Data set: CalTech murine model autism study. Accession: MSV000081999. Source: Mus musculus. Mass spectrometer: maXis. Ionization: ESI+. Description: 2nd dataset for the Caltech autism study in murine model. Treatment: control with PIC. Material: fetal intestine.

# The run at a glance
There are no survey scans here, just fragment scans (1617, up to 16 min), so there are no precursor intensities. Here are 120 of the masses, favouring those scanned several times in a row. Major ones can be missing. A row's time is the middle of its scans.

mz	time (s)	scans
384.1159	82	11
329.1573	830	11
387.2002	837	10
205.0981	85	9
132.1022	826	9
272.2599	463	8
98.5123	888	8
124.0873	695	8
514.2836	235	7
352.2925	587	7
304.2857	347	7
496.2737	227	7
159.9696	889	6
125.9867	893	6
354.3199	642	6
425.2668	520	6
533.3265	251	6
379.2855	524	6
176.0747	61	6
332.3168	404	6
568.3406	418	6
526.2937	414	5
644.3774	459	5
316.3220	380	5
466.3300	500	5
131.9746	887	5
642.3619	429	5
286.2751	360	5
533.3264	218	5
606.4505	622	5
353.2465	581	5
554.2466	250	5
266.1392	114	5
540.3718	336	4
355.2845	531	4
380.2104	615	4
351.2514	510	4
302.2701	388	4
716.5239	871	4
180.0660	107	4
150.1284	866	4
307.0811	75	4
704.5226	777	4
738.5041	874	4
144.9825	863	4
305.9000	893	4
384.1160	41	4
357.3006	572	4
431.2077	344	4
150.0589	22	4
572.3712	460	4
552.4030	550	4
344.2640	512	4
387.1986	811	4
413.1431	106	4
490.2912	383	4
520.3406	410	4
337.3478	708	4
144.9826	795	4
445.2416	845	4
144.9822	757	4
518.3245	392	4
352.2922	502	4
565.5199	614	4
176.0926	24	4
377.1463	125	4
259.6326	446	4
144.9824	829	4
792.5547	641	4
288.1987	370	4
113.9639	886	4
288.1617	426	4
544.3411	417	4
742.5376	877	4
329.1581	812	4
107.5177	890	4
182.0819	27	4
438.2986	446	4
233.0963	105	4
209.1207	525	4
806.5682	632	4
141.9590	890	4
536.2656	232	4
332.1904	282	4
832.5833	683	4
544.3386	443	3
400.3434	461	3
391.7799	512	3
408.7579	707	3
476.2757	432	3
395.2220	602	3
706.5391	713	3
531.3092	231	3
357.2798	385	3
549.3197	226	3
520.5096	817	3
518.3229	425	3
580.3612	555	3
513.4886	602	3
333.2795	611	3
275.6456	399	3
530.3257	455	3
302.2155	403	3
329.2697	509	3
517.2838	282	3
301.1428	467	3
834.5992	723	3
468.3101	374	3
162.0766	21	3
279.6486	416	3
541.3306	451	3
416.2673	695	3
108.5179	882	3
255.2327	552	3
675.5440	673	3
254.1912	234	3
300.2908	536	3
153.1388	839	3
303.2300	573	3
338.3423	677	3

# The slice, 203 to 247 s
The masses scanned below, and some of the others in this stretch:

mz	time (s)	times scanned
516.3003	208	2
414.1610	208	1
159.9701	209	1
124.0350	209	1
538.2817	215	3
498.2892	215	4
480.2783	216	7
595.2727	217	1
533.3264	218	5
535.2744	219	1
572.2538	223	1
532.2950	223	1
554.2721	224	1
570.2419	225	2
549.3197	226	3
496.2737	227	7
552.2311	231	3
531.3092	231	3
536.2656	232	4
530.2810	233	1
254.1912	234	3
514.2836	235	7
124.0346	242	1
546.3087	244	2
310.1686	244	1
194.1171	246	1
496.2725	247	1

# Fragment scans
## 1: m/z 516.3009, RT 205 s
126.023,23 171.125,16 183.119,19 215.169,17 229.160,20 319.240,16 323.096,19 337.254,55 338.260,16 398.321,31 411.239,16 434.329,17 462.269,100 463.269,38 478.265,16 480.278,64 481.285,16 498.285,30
Ion C26H46NO7S+, likely [M+H]+ of C26H45NO7S; structure open.
Possible structures for C26H45NO7S [M+H]+ (probability): taurohyocholic acid, CC(CCC(=O)NCCS(=O)(=O)O)C1CCC2C3C(O)C(O)C4CC(O)CCC4(C)C3CCC12C, p=0.24; CC(CCC(=O)NCCS(=O)(=O)O)C1CCC2C3(O)CCC4CC(O)CCC4(C)C3CC(O)C12C, p=0.06; other, p=0.70
Peaks: m/z 481.285 C26H43NO5S+•; m/z 480.278 C26H42NO5S+ (loss of 2 H2O); m/z 462.269 C26H40NO4S+ (loss of 3 H2O); m/z 434.329 C26H44NO4+ (loss of H2O3S); m/z 411.239 C22H35O7+ (loss of C4H11NS); m/z 337.254 C24H33O+; m/z 229.160 C16H21O+; m/z 126.023 C2H8NO3S+

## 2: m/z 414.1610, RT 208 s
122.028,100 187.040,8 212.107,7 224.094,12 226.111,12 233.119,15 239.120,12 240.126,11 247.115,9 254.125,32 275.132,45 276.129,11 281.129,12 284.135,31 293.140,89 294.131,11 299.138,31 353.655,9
No formula scored well. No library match.

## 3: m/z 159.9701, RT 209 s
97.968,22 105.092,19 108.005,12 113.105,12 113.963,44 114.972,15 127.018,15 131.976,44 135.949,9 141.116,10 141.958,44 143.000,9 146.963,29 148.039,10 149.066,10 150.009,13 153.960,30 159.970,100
Best ion formula, uncertain: C4H2NO4S+. The call may need more than this one scan.

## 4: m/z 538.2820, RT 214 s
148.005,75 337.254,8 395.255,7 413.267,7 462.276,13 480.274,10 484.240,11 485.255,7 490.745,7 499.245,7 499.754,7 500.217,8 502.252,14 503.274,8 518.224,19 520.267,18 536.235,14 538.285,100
The ion is C26H45NNaO7S+. This scan alone may not settle the call.

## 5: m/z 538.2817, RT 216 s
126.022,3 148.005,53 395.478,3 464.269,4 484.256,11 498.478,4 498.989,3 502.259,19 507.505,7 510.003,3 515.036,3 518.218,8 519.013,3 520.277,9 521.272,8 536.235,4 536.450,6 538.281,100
Ion C26H45NNaO7S+, likely [M+Na]+ of C26H45NO7S; structure open.
Peaks: m/z 538.281 precursor; m/z 464.269 C22H42NO7S+ (loss of C4H3Na); m/z 148.005 C2H7NNaO3S+; m/z 126.022 C2H8NO3S+

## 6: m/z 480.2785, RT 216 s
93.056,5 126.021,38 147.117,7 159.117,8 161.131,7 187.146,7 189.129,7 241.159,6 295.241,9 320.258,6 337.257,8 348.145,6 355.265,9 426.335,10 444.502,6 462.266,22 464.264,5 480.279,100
The ion is C26H42NO5S+. Possibly formed in the source.

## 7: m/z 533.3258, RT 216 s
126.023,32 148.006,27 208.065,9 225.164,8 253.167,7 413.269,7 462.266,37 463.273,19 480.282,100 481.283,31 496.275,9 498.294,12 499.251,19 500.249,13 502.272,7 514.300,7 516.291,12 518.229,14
Appears at about the same time as scan 5, and together they fit one molecule, C26H45NO7S, as [M+Na]+ there and [M+NH4]+ here. So this ion is probably C26H49N2O7S+.

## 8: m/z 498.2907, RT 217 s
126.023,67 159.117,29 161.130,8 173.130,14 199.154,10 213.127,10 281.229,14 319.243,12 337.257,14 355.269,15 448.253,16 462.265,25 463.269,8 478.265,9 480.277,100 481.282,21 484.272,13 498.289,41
The ion is C26H44NO6S+. Possibly formed in the source.

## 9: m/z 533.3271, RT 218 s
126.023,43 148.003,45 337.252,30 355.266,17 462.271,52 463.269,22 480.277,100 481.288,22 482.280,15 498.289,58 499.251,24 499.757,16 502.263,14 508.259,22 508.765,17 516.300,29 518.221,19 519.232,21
Elutes with scan 5, and together they fit one molecule, C26H45NO7S, as [M+Na]+ there and [M+NH4]+ here. Tentatively taurohyocholic acid, CC(CCC(=O)NCCS(=O)(=O)O)C1CCC2C3C(O)C(O)C4CC(O)CCC4(C)C3CCC12C or a related isomer (C26H45NO7S, [M+NH4]+).
Peaks: m/z 516.300 C26H46NO7S+ (loss of NH3); m/z 498.289 C26H44NO6S+ (loss of H2O + NH3); m/z 481.288 C26H43NO5S+•; m/z 480.277 C26H42NO5S+ (loss of 2 H2O + NH3); m/z 462.271 C26H40NO4S+; m/z 355.266 C21H39O2S+ (loss of C5H10N2O5); m/z 337.252 C16H37N2O3S+ (loss of C10H12O4); m/z 126.023 C2H8NO3S+

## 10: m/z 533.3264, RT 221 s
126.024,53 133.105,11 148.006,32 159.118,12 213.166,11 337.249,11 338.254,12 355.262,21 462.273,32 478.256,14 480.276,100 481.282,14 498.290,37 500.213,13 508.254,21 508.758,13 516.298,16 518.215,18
Elutes with scan 5, and together they fit one molecule, C26H45NO7S, as [M+Na]+ there and [M+NH4]+ here. The ion is then C26H49N2O7S+.

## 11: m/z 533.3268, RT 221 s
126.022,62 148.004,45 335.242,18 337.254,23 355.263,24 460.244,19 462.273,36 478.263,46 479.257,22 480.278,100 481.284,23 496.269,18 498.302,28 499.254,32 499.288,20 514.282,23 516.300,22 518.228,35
Appears at about the same time as scan 5, and the two masses fit one molecule, C26H45NO7S, as [M+Na]+ there and [M+NH4]+ here. So this ion is probably C26H49N2O7S+.

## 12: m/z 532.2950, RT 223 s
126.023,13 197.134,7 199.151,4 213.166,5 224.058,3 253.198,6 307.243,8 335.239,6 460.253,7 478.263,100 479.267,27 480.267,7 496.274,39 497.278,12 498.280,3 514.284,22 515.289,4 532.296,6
Tentatively CC(CC(O)C(=O)NCCS(=O)(=O)O)C1CCC2C3C(O)CC4CC(O)CCC4(C)C3CC(O)C12C or a related isomer (C26H45NO8S, [M+H]+).
Possible structures for C26H45NO8S [M+H]+ (probability): CC(CC(O)C(=O)NCCS(=O)(=O)O)C1CCC2C3C(O)CC4CC(O)CCC4(C)C3CC(O)C12C, p=0.16; CC(CC(O)C(=O)NCCS(=O)(=O)O)C1CC(O)C2C3C(O)CC4CC(O)CCC4(C)C3CCC12C, p=0.03; other, p=0.81
Peaks: m/z 532.296 precursor; m/z 514.284 C26H44NO7S+ (loss of H2O); m/z 496.274 C26H42NO6S+ (loss of 2 H2O); m/z 478.263 C26H40NO5S+ (loss of 3 H2O); m/z 460.253 C26H38NO4S+; m/z 335.239 C24H31O+; m/z 307.243 C23H31+; m/z 197.134 C15H17+; m/z 126.023 C2H8NO3S+

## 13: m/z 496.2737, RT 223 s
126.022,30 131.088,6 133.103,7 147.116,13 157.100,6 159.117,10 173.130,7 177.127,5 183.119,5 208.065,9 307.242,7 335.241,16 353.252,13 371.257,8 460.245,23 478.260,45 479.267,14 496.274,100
Comes out with scan 12, and the two masses fit one molecule, C26H45NO8S, as [M+H]+ there and [M+H-2H2O]+ here. The ion is then C26H42NO6S+.

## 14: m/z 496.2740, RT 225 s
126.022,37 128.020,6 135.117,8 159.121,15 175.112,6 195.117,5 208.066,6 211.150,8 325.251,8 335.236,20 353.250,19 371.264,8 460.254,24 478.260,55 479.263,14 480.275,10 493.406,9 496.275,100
Comes out with scan 12, and the two masses fit one molecule, C26H45NO8S, as [M+H]+ there and [M+H-2H2O]+ here. The ion is then C26H42NO6S+.
Possible structures for C26H41NO6S [M+H]+ (probability): CC(CCC(=O)NCCS(=O)(=O)O)C1CCC2C3CCC4CC(=O)CCC4(C)C3=CC(O)C12C (in silico), p=0.10; CC(CCC(=O)NCCS(=O)(=O)O)C1CCC2C3C(=O)C=C4CC(O)CCC4(C)C3CCC12C (in silico), p=0.04; CC(CCC(=O)NCCS(=O)(=O)O)C1CCC2C3=C(C(=O)CC21C)C1(C)CCC(O)CC1CC3 (in silico), p=0.04; other, p=0.82
Peaks: m/z 496.275 precursor; m/z 460.254 C26H38NO4S+ (loss of 2 H2O); m/z 371.264 C21H39O3S+ (loss of C5H3NO3); m/z 353.250 C24H33O2+; m/z 335.236 C24H31O+; m/z 195.117 C15H15+; m/z 175.112 C12H15O+; m/z 159.121 C9H19S+; m/z 135.117 C10H15+; m/z 128.020 CH6NO6+; m/z 126.022 C2H8NO3S+

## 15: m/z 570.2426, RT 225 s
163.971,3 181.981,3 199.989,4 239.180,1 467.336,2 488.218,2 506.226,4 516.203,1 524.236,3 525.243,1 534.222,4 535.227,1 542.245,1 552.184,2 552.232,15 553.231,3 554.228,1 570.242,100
Losses from the precursor: H2O to 552.232, 2 H2O to 534.222, CH2O2 to 524.236, CH2O2 + H2O to 506.226. No formula scored well. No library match.

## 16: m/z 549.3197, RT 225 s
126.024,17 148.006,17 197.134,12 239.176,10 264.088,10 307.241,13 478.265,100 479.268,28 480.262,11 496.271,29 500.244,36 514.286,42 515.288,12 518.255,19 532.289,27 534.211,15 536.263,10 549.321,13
Elutes with scan 12, and the two masses fit one molecule, C26H45NO8S, as [M+H]+ there and [M+NH4]+ here. The ion is then C26H49N2O8S+.

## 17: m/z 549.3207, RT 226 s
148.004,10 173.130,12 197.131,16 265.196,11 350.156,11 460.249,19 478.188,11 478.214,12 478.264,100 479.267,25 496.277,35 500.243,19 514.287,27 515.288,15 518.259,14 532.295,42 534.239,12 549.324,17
Appears at about the same time as scan 12, and together they fit one molecule, C26H45NO8S, as [M+H]+ there and [M+NH4]+ here. So this ion is probably C26H49N2O8S+.
Peaks: m/z 549.324 precursor; m/z 532.295 C26H46NO8S+ (loss of NH3); m/z 514.287 C26H44NO7S+ (loss of H2O + NH3); m/z 478.264 C26H40NO5S+; m/z 460.249 C23H40O7S+•

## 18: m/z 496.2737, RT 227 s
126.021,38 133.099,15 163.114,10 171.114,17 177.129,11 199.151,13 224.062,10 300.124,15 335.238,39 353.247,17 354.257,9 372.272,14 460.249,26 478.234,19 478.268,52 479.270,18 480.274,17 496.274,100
Elutes with scan 12, and together they fit one molecule, C26H45NO8S, as [M+H]+ there and [M+H-2H2O]+ here. That would make the ion C26H42NO6S+.

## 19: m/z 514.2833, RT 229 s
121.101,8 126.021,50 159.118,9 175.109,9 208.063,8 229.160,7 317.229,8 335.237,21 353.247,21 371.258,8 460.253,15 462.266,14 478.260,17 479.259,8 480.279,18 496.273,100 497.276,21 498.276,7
Ion C26H44NO7S+, likely [M+H]+ of C26H43NO7S; structure open.
Possible structures for C26H43NO7S [M+H]+ (probability): 7-oxo-taurodeoxycholate, CC(CCC(=O)NCCS(=O)(=O)O)C1CCC2C3C(=O)CC4CC(O)CCC4(C)C3CC(O)C12C, p=0.23; other, p=0.77
Peaks: m/z 496.273 C26H42NO6S+ (loss of H2O); m/z 460.253 C26H38NO4S+ (loss of 3 H2O); m/z 371.258 C24H35O3+; m/z 353.247 C24H33O2+; m/z 335.237 C24H31O+; m/z 317.229 C24H29+; m/z 229.160 C16H21O+; m/z 121.101 C9H13+

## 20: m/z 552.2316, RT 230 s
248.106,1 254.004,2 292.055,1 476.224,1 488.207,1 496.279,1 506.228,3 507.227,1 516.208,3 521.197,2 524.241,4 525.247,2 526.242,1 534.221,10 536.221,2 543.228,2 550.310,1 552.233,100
Losses from the precursor: H2O to 534.221, CH2O2 to 506.228. No formula scored well. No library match.

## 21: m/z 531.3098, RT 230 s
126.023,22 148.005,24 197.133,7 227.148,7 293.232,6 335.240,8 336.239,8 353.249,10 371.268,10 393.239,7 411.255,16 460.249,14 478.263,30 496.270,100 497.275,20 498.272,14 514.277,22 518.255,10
Appears at about the same time as scan 19, and the two masses fit one molecule, C26H43NO7S, as [M+H]+ there and [M+NH4]+ here. So this ion is probably C26H47N2O7S+.

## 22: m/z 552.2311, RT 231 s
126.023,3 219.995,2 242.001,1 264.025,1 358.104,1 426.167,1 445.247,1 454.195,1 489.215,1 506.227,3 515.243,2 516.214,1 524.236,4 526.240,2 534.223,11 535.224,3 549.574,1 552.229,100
Losses from the precursor: CO to 524.236, CH2O2 to 506.227. Tentative formulas, best first: C27H33F3N3O6+ 0.16. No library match.

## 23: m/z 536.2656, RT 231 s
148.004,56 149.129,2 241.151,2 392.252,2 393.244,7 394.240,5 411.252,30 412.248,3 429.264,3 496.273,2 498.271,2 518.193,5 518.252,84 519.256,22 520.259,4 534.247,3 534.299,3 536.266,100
Comes out with scan 19, and together they fit one molecule, C26H43NO7S, as [M+H]+ there and [M+Na]+ here. So this ion is probably C26H43NNaO7S+.

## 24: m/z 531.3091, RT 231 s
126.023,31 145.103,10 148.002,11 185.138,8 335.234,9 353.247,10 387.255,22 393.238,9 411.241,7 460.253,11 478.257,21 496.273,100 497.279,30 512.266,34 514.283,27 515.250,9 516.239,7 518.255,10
Elutes with scan 19, and the two masses fit one molecule, C26H43NO7S, as [M+H]+ there and [M+NH4]+ here. That would make the ion C26H47N2O7S+.
Possible structures for C26H43NO7S [M+NH4]+ (probability): CC(CCC(=O)NCCS(=O)(=O)O)C1CCC2C3C(=O)C(O)C4CC(O)CCC4(C)C3CCC12C (in silico), p=0.08; 7-oxo-taurodeoxycholate, CC(CCC(=O)NCCS(=O)(=O)O)C1CCC2C3C(=O)CC4CC(O)CCC4(C)C3CC(O)C12C, p=0.08; other, p=0.84
Peaks: m/z 514.283 C26H44NO7S+ (loss of NH3); m/z 496.273 C26H42NO6S+ (loss of H2O + NH3); m/z 460.253 C26H38NO4S+; m/z 387.255 C24H35O4+; m/z 353.247 C16H37N2O4S+ (loss of C10H10O3); m/z 335.234 C19H31N2O3+ (loss of C7H16O4S); m/z 145.103 C11H13+

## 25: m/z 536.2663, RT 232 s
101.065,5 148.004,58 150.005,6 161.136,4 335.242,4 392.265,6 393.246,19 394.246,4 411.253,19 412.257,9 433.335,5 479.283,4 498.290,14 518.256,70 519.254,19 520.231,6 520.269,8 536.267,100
Comes out with scan 19, and the two masses fit one molecule, C26H43NO7S, as [M+H]+ there and [M+Na]+ here. Tentatively CC(CCC(=O)NCCS(=O)(=O)O)C1CCC2C3C(O)CC4CC(O)CCC4(C)C3CC(=O)C12C or a related isomer (C26H43NO7S, [M+Na]+). Likely class: Steroids and steroid derivatives.
Peaks: m/z 536.267 precursor; m/z 518.256 C26H41NNaO6S+ (loss of H2O); m/z 411.253 C24H36NaO4+ (loss of C2H7NO3S); m/z 393.246 C23H37O3S+ (loss of C3H6NNaO4); m/z 392.265 C19H38NO7+ (loss of C7H5NaS); m/z 161.136 C9H21S+; m/z 150.005 C3H4NO6+

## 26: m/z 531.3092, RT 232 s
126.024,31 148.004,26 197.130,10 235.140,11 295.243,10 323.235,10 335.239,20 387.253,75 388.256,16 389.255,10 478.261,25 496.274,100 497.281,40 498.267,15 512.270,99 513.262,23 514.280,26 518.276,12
Comes out with scan 25, and the two masses fit one molecule, C26H43NO7S, as [M+Na]+ there and [M+NH4]+ here. Going by this scan only: Losses from the precursor: H2O + NH3 to 496.274. No formula scored well. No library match.

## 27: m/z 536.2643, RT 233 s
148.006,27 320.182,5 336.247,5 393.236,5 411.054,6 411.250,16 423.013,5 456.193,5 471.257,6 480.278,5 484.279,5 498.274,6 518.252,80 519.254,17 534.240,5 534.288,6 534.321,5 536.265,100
Comes out with scan 19, and together they fit one molecule, C26H43NO7S, as [M+H]+ there and [M+Na]+ here. That would make the ion C26H43NNaO7S+.

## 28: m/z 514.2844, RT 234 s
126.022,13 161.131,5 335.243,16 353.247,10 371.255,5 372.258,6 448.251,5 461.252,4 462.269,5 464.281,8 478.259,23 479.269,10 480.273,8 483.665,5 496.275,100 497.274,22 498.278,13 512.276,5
Comes out with scan 25, and the two masses fit one molecule, C26H43NO7S, as [M+Na]+ there and [M+H]+ here. So this ion is probably C26H44NO7S+.
Possible structures for C26H43NO7S [M+H]+ (probability): CC(CCC(=O)NCCS(=O)(=O)O)C1CCC2C3C(=O)C(O)C4CC(O)CCC4(C)C3CCC12C (in silico), p=0.11; 7-oxo-taurodeoxycholate, CC(CCC(=O)NCCS(=O)(=O)O)C1CCC2C3C(=O)CC4CC(O)CCC4(C)C3CC(O)C12C, p=0.09; other, p=0.80
Peaks: m/z 496.275 C26H42NO6S+ (loss of H2O); m/z 372.258 C20H38NO3S+ (loss of C6H6O4); m/z 126.022 C2H8NO3S+

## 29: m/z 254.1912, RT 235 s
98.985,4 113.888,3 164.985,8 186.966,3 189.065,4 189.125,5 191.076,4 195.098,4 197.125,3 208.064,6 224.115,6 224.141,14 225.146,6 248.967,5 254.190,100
Best ion formula, uncertain: C18H24N+. This scan alone may not settle the call.

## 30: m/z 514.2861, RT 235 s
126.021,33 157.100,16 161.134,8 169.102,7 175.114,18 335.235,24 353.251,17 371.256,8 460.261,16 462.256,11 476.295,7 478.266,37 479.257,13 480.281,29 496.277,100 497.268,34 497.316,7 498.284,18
Comes out with scan 25, and together they fit one molecule, C26H43NO7S, as [M+Na]+ there and [M+H]+ here. So this ion is probably C26H44NO7S+.

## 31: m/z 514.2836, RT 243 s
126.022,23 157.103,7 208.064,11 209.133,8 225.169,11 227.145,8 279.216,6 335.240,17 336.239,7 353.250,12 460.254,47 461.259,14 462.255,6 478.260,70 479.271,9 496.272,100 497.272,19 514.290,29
Appears at about the same time as scan 25, and the two masses fit one molecule, C26H43NO7S, as [M+Na]+ there and [M+H]+ here. So this ion is probably C26H44NO7S+.

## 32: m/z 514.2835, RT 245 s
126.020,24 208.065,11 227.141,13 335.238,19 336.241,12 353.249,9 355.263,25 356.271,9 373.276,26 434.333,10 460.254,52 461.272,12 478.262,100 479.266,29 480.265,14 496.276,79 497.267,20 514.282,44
This mass peaks at the same time as that of scan 25, and the two masses fit one molecule, C26H43NO7S, as [M+Na]+ there and [M+H]+ here. That would make the ion C26H44NO7S+.
Possible structures for C26H43NO7S [M+H]+ (probability): 7-oxo-taurodeoxycholate, CC(CCC(=O)NCCS(=O)(=O)O)C1CCC2C3C(=O)CC4CC(O)CCC4(C)C3CC(O)C12C, p=0.40; CC(CCC(=O)NCCS(=O)(=O)O)C1CCC2C3C(O)CC4CC(O)CCC4(C)C3CC(=O)C12C, p=0.04; CC(CCC(=O)NCCS(=O)(=O)O)C1CCC23C4C(CC(O)C12C)C1(C)CCC(O)CC1CC43O, p=0.03; other, p=0.53
Peaks: m/z 514.282 precursor; m/z 496.276 C26H42NO6S+ (loss of H2O); m/z 478.262 C26H40NO5S+ (loss of 2 H2O); m/z 460.254 C26H38NO4S+ (loss of 3 H2O); m/z 373.276 C24H37O3+ (loss of C2H7NO4S); m/z 355.263 C24H35O2+; m/z 353.249 C24H33O2+; m/z 335.238 C24H31O+; m/z 208.065 C7H14NO4S+; m/z 126.020 C5H4NO3+

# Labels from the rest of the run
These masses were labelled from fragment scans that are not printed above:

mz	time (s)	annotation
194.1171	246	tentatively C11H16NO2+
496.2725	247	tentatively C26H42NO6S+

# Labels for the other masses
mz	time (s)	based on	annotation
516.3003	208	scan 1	probably C26H45NO7S [M+H]+
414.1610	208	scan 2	unknown
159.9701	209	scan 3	tentatively C4H2NO4S+
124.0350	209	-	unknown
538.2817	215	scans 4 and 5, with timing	probably [M+Na]+ of the molecule that gives 533.3264 (tentatively taurohyocholic acid or an isomer)
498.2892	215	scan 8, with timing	probably [M+H-H2O]+ of the molecule that gives 533.3264 (tentatively taurohyocholic acid or an isomer)
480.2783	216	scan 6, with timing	probably [M+H-2H2O]+ of the molecule that gives 533.3264 (tentatively taurohyocholic acid or an isomer)
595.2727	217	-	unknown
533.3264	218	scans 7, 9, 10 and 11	tentatively taurohyocholic acid or an isomer, C26H45NO7S [M+NH4]+
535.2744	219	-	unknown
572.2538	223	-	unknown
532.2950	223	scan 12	tentatively CC(CC(O)C(=O)NCCS(=O)(=O)O)C1CCC2C3C(O)CC4CC(O)CCC4(C)C3CC(O)C12C or an isomer, C26H45NO8S [M+H]+
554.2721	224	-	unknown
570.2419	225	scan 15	unknown
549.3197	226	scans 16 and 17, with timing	probably [M+NH4]+ of the molecule that gives 532.2950 (C26H45NO8S)
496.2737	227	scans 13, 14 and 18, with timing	probably [M+H-2H2O]+ of the molecule that gives 532.2950 (C26H45NO8S)
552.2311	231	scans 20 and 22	unknown
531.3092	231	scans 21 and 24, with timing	probably [M+NH4]+ of the molecule that gives 536.2656 (C26H43NO7S)
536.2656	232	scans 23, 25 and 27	tentatively CC(CCC(=O)NCCS(=O)(=O)O)C1CCC2C3C(O)CC4CC(O)CCC4(C)C3CC(=O)C12C or an isomer, C26H43NO7S [M+Na]+
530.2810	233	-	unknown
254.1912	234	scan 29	tentatively C18H24N+
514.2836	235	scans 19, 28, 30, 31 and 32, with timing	probably [M+H]+ of the molecule that gives 536.2656 (C26H43NO7S)
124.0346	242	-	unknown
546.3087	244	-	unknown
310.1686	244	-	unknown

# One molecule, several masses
- At 218 s, 4 masses probably come from one molecule, tentatively taurohyocholic acid or an isomer (C26H45NO7S): 533.3264 [M+NH4]+, 538.2817 [M+Na]+, 498.2892 [M+H-H2O]+ and 480.2783 [M+H-2H2O]+.
- At 223 s, 3 masses probably come from one molecule, tentatively CC(CC(O)C(=O)NCCS(=O)(=O)O)C1CCC2C3C(O)CC4CC(O)CCC4(C)C3CC(O)C12C or an isomer (C26H45NO8S): 532.2950 [M+H]+, 549.3197 [M+NH4]+ and 496.2737 [M+H-2H2O]+.
- At 232 s, 3 masses probably come from one molecule, tentatively CC(CCC(=O)NCCS(=O)(=O)O)C1CCC2C3C(O)CC4CC(O)CCC4(C)C3CC(=O)C12C or an isomer (C26H43NO7S): 536.2656 [M+Na]+, 514.2836 [M+H]+ and 531.3092 [M+NH4]+.